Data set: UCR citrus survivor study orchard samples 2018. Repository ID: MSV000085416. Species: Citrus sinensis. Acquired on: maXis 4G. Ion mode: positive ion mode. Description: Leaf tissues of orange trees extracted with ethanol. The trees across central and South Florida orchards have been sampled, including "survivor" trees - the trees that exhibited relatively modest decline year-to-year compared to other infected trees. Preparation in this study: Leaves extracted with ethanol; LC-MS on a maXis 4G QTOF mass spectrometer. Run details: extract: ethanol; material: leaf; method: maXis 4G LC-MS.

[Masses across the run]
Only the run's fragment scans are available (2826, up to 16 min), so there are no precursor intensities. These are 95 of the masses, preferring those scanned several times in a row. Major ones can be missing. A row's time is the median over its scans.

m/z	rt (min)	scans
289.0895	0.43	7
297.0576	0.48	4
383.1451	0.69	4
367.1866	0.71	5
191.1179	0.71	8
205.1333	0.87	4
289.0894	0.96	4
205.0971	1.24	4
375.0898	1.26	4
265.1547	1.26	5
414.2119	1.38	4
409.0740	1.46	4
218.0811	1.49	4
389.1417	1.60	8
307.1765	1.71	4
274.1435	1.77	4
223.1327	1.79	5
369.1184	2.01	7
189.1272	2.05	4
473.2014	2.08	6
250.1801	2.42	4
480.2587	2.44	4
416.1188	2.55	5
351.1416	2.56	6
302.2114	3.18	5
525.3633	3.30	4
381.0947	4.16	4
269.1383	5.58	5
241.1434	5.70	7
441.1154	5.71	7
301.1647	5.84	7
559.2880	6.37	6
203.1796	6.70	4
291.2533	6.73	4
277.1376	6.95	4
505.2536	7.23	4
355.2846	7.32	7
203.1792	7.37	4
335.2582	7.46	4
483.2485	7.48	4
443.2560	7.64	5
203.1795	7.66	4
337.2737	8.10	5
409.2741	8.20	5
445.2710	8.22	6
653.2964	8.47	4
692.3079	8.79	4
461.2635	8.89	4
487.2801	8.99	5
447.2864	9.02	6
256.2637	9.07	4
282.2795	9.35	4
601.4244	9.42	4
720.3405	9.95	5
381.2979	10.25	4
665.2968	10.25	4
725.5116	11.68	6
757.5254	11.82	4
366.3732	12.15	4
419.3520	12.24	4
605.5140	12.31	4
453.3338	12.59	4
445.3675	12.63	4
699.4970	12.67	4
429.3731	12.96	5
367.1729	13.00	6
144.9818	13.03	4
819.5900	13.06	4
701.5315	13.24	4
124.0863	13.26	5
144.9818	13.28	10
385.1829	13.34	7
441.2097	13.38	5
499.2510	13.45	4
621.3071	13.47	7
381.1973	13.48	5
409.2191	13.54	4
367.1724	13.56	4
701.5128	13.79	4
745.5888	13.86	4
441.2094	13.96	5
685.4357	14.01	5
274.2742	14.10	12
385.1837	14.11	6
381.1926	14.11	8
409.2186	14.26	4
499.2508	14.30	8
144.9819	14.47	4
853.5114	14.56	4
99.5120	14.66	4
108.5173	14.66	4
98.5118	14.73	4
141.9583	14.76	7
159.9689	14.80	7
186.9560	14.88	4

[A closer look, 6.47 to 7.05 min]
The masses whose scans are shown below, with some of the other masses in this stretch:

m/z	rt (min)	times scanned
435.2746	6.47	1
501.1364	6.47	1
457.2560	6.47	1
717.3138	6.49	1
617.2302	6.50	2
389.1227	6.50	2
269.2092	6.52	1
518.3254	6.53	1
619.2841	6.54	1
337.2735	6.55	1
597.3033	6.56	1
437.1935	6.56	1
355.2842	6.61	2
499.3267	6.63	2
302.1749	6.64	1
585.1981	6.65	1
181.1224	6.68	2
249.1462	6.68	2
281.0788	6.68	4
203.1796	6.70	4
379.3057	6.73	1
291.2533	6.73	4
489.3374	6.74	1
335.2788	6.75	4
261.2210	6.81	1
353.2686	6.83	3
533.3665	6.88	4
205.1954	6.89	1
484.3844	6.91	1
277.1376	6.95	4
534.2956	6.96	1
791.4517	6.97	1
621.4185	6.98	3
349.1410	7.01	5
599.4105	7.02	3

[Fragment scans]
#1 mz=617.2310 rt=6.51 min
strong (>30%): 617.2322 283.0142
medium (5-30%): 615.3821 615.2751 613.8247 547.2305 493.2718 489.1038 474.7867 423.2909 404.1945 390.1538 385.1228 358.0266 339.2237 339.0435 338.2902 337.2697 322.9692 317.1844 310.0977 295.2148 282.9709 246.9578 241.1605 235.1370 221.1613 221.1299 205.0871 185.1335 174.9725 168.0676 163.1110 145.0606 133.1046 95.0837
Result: By mass alone: 163.1110 C11H15O+, 145.0606 C5H9N2O3+.

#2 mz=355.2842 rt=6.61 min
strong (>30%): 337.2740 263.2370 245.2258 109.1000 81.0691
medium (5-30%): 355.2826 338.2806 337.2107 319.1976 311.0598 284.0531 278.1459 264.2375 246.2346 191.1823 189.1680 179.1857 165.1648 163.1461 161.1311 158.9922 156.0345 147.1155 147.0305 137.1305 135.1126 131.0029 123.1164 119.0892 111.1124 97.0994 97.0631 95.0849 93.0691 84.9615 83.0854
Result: Likely the lipid MG 18:2 (C21H38O4, [M+H]+). (p = 0.89).
Fragment ions: 355.2826 C21H39O4+ (precursor); 337.2740 C21H37O3+ (loss of H2O); 263.2370 C18H31O+ (loss of C3H8O3); 246.2346 C18H30+•; 245.2258 C18H29+; 123.1164 C9H15+; 109.1000 C8H13+; 95.0849 C7H11+; 93.0691 C7H9+; 83.0854 C6H11+; 81.0691 C6H9+

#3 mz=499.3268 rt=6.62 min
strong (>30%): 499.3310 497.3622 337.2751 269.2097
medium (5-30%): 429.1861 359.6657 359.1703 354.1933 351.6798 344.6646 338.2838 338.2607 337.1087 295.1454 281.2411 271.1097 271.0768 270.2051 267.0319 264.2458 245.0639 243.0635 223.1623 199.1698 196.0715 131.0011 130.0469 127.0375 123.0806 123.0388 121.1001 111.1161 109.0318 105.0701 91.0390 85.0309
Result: By mass alone: 123.0806 C8H11O+, 105.0701 C8H9+, 91.0390 C3H7O3+.

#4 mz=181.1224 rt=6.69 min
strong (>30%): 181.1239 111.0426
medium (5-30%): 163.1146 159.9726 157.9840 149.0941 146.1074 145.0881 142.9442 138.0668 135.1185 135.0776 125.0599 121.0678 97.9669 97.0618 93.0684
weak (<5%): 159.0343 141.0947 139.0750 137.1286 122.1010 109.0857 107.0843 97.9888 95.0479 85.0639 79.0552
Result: Neutral losses: C3H6 to 139.0750, C4H8 to 125.0599. By mass alone: 139.0750 C8H11O2+, 125.0599 C7H9O2+.

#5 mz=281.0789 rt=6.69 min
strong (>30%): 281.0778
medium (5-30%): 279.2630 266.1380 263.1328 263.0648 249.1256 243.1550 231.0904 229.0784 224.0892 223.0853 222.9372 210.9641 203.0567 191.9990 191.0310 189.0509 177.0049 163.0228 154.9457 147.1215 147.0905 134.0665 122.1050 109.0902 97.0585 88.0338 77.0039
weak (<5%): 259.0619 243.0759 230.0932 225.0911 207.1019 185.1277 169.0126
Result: Ion formula probably C15H14NaO4+. This scan alone may not settle the call.

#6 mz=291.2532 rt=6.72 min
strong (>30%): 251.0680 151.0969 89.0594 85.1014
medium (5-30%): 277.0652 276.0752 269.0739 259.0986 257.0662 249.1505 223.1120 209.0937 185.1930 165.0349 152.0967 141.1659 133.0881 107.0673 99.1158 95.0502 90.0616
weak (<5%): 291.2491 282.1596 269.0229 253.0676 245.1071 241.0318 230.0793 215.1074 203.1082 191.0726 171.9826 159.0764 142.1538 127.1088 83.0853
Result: C16H35O4+; most likely C16H34O4 as [M+H]+. No structure assigned. This scan alone may not settle the call. (p = 0.80).
Fragment ions: 291.2491 C16H35O4+ (precursor); 151.0969 C6H15O4+ (loss of C10H20); 99.1158 C7H15+ (loss of C9H20O4); 85.1014 C6H13+
Chance of each structure for C16H34O4 [M+H]+: 2-[2-(2-decoxyethoxy)ethoxy]ethanol, CCCCCCCCCCOCCOCCOCCO (0.31); 2-[2-[2-(3-methylnonoxy)ethoxy]ethoxy]ethanol, CCCCCCC(C)CCOCCOCCOCCO (0.03); 2-[2-[2-(6-methylnonoxy)ethoxy]ethoxy]ethanol, CCCC(C)CCCCCOCCOCCOCCO (0.03); other (0.63)

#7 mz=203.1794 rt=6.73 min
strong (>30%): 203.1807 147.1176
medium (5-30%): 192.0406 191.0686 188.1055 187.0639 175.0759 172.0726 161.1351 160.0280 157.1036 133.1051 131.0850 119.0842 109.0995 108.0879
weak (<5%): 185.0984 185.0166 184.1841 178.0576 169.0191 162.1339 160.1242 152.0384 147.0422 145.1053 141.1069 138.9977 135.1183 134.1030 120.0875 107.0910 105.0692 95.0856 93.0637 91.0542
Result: Neutral losses: C4H8 to 147.1176. By mass alone: 131.0850 C10H11+, 105.0692 C8H9+, 95.0856 C7H11+, 91.0542 C7H7+.

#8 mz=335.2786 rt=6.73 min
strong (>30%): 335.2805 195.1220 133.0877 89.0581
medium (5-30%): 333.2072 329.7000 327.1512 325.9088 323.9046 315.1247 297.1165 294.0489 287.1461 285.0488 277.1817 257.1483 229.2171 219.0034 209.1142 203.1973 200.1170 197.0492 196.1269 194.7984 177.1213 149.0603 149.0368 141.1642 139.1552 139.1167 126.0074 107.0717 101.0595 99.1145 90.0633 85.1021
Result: The ion is C18H39O5+. This scan alone may not settle the call. Some main peaks are unassigned, so the spectrum may be mixed.

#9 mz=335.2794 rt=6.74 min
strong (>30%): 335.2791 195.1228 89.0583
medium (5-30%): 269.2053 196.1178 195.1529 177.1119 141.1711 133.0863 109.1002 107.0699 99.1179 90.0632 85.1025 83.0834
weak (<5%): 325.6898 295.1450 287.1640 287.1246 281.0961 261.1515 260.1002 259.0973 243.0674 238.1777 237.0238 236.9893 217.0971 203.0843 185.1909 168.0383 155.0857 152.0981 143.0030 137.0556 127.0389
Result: C18H39O5+; most likely C18H38O5 as [M+H]+. No structure assigned. This scan alone may not settle the call. (p = 0.84).
Fragment ions: 335.2791 C18H39O5+ (precursor); 195.1228 C8H19O5+ (loss of C10H20); 109.1002 C8H13+; 107.0699 C4H11O3+
Chance of each structure for C18H38O5 [M+H]+: 2-[2-[2-(2-decoxyethoxy)ethoxy]ethoxy]ethanol, CCCCCCCCCCOCCOCCOCCOCCO (0.31); 2-[2-[2-[2-(3-methylnonoxy)ethoxy]ethoxy]ethoxy]ethanol, CCCCCCC(C)CCOCCOCCOCCOCCO (0.06); 2-[2-[2-[2-(2-methylnonoxy)ethoxy]ethoxy]ethoxy]ethanol, CCCCCCCC(C)COCCOCCOCCOCCO (0.03); other (0.60)

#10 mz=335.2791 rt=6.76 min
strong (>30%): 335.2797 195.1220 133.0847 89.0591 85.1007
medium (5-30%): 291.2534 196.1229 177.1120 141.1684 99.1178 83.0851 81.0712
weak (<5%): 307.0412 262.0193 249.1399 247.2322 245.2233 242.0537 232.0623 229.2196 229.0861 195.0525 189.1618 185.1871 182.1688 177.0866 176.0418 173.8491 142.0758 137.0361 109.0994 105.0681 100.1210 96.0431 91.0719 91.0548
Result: [M+H]+ of C18H38O5; a weak lead is 2-[2-[2-(2-decoxyethoxy)ethoxy]ethoxy]ethanol, CCCCCCCCCCOCCOCCOCCOCCO or something close to it. (p = 0.53).
Fragment ions: 335.2797 C18H39O5+ (precursor); 291.2534 C16H35O4+ (loss of C2H4O); 195.1220 C8H19O5+ (loss of C10H20); 85.1007 C6H13+; 83.0851 C6H11+

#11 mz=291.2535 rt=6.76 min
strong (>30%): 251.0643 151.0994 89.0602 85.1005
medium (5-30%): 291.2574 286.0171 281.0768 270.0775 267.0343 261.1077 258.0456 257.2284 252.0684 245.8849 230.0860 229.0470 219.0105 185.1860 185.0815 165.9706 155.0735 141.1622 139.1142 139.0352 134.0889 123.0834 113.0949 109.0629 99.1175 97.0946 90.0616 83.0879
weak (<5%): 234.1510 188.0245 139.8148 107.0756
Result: Ion formula probably C16H35O4+. (p = 0.61).
Fragment ions: 113.0949 C7H13O+; 99.1175 C7H15+ (loss of C9H20O4); 85.1005 C6H13+
Chance of each structure for C16H34O4 [M+H]+: 2-[2-(2-decoxyethoxy)ethoxy]ethanol, CCCCCCCCCCOCCOCCOCCO (0.15); other (0.85)

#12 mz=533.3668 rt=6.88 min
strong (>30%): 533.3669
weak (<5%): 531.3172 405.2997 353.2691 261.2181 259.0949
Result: Ion formula probably C26H54NaO9+. This ion alone may not settle the call.

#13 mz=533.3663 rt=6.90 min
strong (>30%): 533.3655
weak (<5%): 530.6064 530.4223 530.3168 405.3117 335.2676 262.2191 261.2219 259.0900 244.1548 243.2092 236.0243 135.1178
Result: Ion formula probably C26H54NaO9+. This ion alone may not settle the call.

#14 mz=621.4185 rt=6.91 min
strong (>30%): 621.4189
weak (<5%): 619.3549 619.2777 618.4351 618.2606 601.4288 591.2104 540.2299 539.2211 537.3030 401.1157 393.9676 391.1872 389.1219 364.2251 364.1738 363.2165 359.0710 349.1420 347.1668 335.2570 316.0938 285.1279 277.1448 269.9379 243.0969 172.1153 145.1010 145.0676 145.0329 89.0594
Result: By mass alone: 145.1010 C11H13+, 89.0594 C4H9O2+. Commonly read as 89.0594 (polyethylene glycol unit), though other structures fit.

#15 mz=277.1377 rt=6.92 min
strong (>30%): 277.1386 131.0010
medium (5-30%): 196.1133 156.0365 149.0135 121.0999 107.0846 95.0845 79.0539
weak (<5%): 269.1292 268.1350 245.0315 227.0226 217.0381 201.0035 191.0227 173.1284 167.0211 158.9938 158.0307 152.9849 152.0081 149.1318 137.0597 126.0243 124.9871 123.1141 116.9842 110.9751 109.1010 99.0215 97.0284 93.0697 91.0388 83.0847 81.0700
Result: By mass alone: 173.1284 C8H17N2O2+, 149.1318 C11H17+, 109.1010 C8H13+, 97.0284 C5H5O2+, 93.0697 C7H9+, 91.0388 C3H7O3+, 81.0700 C6H9+, 79.0539 C6H7+.

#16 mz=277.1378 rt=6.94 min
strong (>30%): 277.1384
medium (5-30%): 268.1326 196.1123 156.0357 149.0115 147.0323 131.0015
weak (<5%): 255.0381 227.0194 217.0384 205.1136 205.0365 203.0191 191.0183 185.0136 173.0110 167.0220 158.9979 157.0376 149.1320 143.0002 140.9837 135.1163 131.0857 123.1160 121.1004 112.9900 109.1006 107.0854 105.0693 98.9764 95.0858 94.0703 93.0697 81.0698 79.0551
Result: By mass alone: 149.1320 C11H17+, 135.1163 C10H15+, 131.0857 C10H11+, 109.1006 C8H13+, 107.0854 C8H11+, 105.0693 C8H9+, 95.0858 C7H11+, 93.0697 C7H9+, 81.0698 C6H9+.

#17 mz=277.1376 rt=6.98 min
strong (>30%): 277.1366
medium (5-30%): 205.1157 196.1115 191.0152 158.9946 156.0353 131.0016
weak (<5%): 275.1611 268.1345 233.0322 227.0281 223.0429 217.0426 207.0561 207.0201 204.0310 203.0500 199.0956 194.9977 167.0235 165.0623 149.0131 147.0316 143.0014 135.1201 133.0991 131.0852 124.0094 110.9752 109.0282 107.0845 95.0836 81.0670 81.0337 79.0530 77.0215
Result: By mass alone: 131.0852 C10H11+, 81.0337 C5H5O+.

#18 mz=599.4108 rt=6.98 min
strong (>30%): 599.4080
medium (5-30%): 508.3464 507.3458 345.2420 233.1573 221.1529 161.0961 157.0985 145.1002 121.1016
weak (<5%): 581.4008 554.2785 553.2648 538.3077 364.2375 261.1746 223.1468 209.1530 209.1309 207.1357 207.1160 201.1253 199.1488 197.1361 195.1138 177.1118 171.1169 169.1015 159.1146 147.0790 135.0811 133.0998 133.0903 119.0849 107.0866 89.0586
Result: Ion formula probably C40H55O4+. This scan alone may not settle the call. (p = 0.79).
Fragment ions: 599.4080 C40H55O4+ (precursor); 507.3458 C33H47O4+ (loss of C7H8); 345.2420 C22H33O3+; 223.1468 C17H19+; 221.1529 C14H21O2+; 209.1530 C13H21O2+; 207.1160 C16H15+; 171.1169 C13H15+; 169.1015 C13H13+; 161.0961 C11H13O+; 145.1002 C11H13+; 135.0811 C9H11O+; 121.1016 C9H13+; 119.0849 C9H11+

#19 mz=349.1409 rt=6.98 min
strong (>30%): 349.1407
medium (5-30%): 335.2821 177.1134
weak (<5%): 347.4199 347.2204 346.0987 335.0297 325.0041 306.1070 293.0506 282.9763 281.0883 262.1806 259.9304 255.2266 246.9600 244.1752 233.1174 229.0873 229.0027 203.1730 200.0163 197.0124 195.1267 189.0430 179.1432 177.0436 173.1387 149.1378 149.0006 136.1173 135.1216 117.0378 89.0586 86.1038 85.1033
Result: Ion formula probably C20H22NaO4+. This scan alone may not settle the call.

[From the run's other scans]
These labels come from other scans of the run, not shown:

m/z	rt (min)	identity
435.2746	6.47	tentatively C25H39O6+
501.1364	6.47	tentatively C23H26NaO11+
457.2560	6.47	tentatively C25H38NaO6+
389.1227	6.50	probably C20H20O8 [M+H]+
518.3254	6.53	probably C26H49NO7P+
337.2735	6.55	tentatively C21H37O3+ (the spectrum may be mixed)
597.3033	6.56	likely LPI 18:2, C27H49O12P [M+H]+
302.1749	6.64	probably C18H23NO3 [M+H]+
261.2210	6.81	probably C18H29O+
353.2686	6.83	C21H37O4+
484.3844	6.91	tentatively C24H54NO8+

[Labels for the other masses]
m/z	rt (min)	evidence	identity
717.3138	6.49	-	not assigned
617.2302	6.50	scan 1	not assigned
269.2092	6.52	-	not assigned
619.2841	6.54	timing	probably [M+Na]+ of the molecule that gives 597.3033 (likely LPI 18:2)
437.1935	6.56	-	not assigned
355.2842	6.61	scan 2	likely MG 18:2, C21H38O4 [M+H]+
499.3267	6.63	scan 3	not assigned
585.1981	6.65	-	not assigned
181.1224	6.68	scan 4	not assigned
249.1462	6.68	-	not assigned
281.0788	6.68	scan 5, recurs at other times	tentatively C15H14NaO4+ (perhaps background, or a peak's tail)
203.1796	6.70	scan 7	not assigned
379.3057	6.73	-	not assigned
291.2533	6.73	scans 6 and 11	probably C16H34O4 [M+H]+
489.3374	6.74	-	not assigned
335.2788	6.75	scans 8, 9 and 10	tentatively 2-[2-[2-(2-decoxyethoxy)ethoxy]ethoxy]ethanol or an isomer, C18H38O5 [M+H]+, usually a lab contaminant
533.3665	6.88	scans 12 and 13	tentatively C26H54NaO9+
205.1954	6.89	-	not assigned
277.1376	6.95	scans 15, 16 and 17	not assigned
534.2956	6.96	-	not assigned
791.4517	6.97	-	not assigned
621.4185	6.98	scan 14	not assigned
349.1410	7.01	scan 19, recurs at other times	tentatively C20H22NaO4+ (perhaps background, or a peak's tail)
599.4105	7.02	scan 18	tentatively C40H55O4+

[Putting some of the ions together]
- At 6.56 min, 2 masses probably come from one molecule, likely LPI 18:2 (C27H49O12P): 597.3033 [M+H]+ and 619.2841 [M+Na]+.